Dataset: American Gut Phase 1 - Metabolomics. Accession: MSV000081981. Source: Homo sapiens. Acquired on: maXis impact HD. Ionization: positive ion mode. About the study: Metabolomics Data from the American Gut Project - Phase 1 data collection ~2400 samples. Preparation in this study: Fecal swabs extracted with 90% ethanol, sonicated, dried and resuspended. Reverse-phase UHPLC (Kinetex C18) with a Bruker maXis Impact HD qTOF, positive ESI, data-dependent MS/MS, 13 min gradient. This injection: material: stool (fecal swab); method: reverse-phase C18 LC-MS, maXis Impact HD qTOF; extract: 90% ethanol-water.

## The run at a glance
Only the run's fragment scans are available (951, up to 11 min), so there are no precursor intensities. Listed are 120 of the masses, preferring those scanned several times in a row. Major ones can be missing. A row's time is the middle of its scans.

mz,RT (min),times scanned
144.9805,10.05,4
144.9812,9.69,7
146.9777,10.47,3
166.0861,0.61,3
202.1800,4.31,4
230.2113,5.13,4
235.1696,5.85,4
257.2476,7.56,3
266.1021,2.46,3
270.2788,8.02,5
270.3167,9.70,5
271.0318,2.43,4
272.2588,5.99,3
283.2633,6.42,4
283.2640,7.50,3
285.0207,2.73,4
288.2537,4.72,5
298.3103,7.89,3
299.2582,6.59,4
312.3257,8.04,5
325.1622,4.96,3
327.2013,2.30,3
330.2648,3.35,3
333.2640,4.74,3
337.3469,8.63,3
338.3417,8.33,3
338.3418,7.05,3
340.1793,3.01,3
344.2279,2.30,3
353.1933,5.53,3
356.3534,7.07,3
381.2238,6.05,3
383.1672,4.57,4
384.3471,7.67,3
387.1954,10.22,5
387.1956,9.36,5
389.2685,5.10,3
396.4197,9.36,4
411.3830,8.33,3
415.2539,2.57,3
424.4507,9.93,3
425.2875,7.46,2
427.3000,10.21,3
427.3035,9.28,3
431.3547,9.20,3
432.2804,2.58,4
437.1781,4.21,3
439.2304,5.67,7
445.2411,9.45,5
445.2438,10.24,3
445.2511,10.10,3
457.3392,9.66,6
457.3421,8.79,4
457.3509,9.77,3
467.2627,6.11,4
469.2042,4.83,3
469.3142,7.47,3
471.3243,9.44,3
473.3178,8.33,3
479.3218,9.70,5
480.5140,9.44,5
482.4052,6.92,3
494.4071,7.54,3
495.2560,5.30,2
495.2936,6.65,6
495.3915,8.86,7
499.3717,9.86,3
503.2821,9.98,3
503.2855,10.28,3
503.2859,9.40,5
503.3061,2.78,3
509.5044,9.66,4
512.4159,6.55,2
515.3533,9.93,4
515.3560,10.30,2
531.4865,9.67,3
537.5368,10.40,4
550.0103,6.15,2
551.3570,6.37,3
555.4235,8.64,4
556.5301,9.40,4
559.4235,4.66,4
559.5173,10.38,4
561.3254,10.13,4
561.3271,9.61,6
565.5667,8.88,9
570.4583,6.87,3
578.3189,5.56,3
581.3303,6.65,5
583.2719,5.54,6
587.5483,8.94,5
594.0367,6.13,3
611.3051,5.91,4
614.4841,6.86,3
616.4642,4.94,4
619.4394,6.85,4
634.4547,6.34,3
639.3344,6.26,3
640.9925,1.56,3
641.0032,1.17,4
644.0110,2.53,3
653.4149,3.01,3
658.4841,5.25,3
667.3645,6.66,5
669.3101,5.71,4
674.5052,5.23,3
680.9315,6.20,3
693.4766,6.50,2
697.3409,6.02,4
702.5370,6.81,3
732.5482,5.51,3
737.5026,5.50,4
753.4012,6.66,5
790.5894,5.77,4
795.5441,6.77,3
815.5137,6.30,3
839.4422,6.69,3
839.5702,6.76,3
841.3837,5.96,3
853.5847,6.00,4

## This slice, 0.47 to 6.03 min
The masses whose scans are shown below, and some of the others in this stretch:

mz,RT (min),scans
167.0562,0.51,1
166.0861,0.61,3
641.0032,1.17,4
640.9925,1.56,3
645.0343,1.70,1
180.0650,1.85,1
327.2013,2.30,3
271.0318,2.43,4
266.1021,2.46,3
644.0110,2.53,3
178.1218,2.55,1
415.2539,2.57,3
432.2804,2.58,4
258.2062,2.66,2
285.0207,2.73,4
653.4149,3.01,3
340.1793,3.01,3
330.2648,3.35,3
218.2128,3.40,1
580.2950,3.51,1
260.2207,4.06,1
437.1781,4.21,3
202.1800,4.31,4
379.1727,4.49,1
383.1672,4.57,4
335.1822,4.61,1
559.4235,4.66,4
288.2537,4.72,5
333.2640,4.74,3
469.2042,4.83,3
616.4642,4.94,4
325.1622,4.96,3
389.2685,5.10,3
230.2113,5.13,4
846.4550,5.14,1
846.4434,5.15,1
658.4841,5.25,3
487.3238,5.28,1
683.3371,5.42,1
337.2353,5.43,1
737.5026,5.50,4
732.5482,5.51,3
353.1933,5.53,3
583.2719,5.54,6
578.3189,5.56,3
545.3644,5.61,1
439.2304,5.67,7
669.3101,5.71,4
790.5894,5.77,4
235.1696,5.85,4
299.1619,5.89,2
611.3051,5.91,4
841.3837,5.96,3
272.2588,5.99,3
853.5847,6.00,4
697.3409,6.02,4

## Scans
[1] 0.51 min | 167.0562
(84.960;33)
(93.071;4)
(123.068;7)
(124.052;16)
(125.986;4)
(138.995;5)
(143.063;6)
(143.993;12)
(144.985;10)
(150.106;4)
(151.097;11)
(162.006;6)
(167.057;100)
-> Ion formula probably C6H7N4O2+. This scan alone may not settle the call.

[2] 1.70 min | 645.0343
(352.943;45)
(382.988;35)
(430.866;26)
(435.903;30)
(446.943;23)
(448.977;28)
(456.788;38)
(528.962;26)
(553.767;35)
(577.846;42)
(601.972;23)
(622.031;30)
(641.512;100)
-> Likely inorganic or metal-containing ion. Estimated probability 0.65.

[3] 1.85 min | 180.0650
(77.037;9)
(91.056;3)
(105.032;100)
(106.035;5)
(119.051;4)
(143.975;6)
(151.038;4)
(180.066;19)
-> Ion formula C9H10NO3+; adduct and structure open. This scan alone may not settle the call. Much of the strong signal is not assigned to this ion.

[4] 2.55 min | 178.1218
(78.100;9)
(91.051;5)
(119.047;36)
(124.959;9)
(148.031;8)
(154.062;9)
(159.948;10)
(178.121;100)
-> Ion formula probably C11H16NO+.

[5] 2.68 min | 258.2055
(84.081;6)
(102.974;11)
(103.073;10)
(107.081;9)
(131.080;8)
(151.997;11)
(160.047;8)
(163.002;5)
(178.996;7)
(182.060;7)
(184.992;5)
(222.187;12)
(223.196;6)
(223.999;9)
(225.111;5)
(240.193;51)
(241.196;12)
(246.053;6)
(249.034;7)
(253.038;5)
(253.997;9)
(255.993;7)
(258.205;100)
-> Ion formula C14H28NO3+; adduct and structure open. This scan alone may not settle the call.

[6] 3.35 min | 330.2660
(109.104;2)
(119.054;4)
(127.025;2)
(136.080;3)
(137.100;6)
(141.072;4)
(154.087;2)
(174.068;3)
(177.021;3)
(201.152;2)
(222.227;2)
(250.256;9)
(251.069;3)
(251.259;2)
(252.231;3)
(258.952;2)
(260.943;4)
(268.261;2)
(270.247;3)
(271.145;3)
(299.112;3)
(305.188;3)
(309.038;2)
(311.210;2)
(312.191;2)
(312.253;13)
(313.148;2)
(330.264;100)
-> Ion formula probably C18H36NO4+. This scan alone may not settle the call.

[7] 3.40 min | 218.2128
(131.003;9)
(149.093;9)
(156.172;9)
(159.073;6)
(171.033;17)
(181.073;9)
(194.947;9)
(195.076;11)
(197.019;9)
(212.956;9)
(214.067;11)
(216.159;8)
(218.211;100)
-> Ion formula probably C12H28NO2+. This scan alone may not settle the call.

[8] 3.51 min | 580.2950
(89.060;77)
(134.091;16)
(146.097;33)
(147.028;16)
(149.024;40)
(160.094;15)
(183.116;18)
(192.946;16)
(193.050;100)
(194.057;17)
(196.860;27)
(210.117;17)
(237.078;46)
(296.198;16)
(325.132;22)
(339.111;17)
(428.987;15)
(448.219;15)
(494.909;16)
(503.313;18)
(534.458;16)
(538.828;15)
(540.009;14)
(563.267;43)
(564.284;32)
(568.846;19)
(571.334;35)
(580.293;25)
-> Neutral losses: NH3 to 563.267. By mass alone: 89.060 C4H9O2+.

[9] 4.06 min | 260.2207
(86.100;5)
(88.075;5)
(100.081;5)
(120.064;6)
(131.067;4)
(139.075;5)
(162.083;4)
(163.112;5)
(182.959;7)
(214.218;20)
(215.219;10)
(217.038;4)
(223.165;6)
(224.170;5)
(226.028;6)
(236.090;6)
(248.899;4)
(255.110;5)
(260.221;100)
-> Ion formula C14H30NO3+; adduct and structure open. This scan alone may not settle the call.

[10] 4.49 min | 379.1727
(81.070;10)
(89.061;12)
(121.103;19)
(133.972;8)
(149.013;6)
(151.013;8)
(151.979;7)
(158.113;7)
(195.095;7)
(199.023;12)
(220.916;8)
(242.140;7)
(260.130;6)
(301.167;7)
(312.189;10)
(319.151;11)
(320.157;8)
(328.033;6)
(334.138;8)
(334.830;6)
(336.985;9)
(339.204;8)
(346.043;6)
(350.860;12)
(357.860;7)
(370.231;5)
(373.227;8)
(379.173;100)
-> Ion formula C18H28NaO7+; adduct and structure open. This scan alone may not settle the call.

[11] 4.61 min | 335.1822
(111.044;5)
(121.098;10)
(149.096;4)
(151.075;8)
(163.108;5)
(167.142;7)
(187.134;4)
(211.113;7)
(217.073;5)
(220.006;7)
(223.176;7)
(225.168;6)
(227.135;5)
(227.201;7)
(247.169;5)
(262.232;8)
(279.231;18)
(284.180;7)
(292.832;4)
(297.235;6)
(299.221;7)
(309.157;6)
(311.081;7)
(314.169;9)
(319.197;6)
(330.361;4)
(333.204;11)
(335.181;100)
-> Ion formula probably C17H28NaO5+. Another ion of the same compound would help confirm this.

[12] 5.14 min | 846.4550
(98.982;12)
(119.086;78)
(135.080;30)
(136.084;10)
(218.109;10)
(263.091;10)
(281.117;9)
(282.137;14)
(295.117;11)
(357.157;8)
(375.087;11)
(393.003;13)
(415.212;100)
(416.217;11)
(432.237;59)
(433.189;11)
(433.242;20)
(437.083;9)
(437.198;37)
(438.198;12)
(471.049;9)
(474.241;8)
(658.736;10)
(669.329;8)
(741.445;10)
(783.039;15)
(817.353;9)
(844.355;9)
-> By mass alone: 119.086 C9H11+.

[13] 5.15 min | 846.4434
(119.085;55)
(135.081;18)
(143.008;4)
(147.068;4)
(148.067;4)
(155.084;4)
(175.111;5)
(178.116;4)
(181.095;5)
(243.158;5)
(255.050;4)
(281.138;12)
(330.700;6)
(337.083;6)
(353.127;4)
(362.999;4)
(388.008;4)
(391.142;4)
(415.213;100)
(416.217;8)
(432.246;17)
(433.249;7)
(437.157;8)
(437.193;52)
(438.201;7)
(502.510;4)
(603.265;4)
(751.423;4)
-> By mass alone: 135.081 C9H11O+, 119.085 C9H11+.

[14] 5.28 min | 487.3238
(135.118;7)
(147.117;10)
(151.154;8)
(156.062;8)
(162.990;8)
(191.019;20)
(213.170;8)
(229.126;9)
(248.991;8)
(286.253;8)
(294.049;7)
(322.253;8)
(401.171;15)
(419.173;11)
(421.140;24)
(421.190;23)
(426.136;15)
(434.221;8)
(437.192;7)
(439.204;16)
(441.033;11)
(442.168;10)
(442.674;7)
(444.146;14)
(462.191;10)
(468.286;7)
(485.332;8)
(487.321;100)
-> By mass alone: 147.117 C11H15+.

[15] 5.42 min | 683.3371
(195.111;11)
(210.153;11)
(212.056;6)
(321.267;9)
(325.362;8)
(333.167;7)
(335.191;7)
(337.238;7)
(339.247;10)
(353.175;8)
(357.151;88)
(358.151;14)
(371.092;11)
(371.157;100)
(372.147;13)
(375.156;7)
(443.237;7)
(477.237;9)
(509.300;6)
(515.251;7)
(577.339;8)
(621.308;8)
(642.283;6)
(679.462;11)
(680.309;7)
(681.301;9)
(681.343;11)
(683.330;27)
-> [M+NH4]+ of C33H47NO13; best candidate, uncertain: Natamycin, CC1CC=CC=CC=CC=CC(OC2OC(C)C(O)C(N)C2O)CC2OC(O)(CC(O)CC3OC3C=CC(=O)O1)CC(O)C2C(=O)O. This scan alone may not settle the call. Estimated probability 0.55.
Fragment ions: 683.330 C33H51N2O13+ (precursor); 577.339 C32H49O9+; 509.300 C30H41N2O5+; 443.237 C21H35N2O8+; 375.156 C19H23N2O6+; 372.147 C13H26NO11+; 371.157 C17H25NO8+•; 358.151 C16H24NO8+; 357.151 C12H25N2O10+; 353.175 C22H25O4+; 339.247 C15H35N2O6+; 337.238 C20H33O4+; 333.167 C19H25O5+; 212.056 C9H10NO5+
Ranked candidates for C33H47NO13 [M+NH4]+: 0.55 Natamycin, CC1CC=CC=CC=CC=CC(OC2OC(C)C(O)C(N)C2O)CC2OC(O)(CC(O)CC3OC3C=CC(=O)O1)CC(O)C2C(=O)O; 0.45 not listed

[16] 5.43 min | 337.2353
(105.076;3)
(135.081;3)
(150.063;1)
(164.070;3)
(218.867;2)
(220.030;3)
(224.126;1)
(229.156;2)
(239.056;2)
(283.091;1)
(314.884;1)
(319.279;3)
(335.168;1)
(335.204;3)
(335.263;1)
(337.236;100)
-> Ion formula probably C20H33O4+. This scan alone may not settle the call.

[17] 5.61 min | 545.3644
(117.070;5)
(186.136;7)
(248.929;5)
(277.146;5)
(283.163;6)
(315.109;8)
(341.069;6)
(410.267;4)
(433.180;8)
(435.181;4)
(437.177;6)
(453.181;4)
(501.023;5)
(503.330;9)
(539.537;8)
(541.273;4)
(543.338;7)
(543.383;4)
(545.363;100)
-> Ion formula probably C27H54NaO9+. Another ion of the same compound would help confirm this.

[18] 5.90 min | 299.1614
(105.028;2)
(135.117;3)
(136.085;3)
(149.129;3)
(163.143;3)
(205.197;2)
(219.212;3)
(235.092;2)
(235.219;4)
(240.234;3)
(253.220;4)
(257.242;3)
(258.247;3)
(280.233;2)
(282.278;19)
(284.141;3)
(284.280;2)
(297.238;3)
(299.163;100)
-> Ion formula C17H24NaO3+; adduct and structure open. Another ion of the same compound would help confirm this.

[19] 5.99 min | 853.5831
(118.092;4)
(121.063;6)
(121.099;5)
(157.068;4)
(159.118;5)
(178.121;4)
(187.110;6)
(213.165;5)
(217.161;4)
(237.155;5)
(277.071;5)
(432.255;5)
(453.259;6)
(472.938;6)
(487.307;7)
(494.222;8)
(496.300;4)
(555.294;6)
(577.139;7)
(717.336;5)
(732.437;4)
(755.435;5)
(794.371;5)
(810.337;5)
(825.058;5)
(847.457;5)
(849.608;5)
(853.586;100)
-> Ion formula probably C42H86NaO15+. Another ion of the same compound would help confirm this.

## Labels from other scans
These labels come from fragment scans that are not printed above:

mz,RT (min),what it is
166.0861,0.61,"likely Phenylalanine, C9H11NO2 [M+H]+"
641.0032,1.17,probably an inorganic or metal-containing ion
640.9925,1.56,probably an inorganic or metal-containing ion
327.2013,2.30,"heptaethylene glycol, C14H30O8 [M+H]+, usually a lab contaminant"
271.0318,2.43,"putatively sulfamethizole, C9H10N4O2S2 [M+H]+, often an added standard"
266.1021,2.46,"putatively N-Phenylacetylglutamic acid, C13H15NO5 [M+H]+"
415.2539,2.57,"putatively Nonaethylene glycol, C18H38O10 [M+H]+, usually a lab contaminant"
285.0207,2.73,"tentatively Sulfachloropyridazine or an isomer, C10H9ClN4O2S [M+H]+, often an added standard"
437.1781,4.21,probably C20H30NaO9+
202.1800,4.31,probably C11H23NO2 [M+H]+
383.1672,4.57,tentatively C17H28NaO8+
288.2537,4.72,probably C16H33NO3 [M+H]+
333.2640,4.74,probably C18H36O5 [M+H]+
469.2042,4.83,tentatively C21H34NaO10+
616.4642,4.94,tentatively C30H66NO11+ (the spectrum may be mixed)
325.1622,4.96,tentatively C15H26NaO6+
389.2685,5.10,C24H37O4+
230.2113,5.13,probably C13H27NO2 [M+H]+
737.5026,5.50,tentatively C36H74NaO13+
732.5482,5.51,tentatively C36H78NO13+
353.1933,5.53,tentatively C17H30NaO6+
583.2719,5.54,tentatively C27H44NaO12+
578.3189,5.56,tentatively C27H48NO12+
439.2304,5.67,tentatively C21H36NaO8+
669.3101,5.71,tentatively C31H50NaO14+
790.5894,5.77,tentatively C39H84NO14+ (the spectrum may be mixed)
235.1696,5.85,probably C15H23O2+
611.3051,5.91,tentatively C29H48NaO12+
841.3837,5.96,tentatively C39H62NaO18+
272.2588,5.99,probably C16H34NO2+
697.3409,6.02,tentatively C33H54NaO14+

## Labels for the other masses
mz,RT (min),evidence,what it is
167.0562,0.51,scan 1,tentatively C6H7N4O2+
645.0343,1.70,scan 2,probably an inorganic or metal-containing ion
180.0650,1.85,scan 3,probably C9H10NO3+ (the spectrum may be mixed)
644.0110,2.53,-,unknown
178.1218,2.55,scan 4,tentatively C11H16NO+
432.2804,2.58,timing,"probably [M+NH4]+ of the molecule that gives 415.2539 (putatively Nonaethylene glycol), usually a lab contaminant"
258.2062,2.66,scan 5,probably C14H28NO3+
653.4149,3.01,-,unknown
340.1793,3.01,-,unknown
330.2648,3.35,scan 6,tentatively C18H36NO4+
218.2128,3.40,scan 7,tentatively C12H28NO2+
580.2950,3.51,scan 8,unknown
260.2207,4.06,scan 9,probably C14H30NO3+
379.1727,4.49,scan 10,probably C18H28NaO7+
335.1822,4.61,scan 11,tentatively C17H28NaO5+
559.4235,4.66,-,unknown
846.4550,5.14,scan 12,unknown
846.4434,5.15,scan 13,unknown
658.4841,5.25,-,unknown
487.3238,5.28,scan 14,unknown
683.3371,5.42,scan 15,"tentatively Natamycin, C33H47NO13 [M+NH4]+"
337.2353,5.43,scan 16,tentatively C20H33O4+
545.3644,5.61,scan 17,tentatively C27H54NaO9+
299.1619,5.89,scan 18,probably C17H24NaO3+
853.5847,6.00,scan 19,tentatively C42H86NaO15+

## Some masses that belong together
- At 2.57 min, 2 masses probably come from one molecule, putatively Nonaethylene glycol (C18H38O10), usually a lab contaminant: 415.2539 [M+H]+ and 432.2804 [M+NH4]+.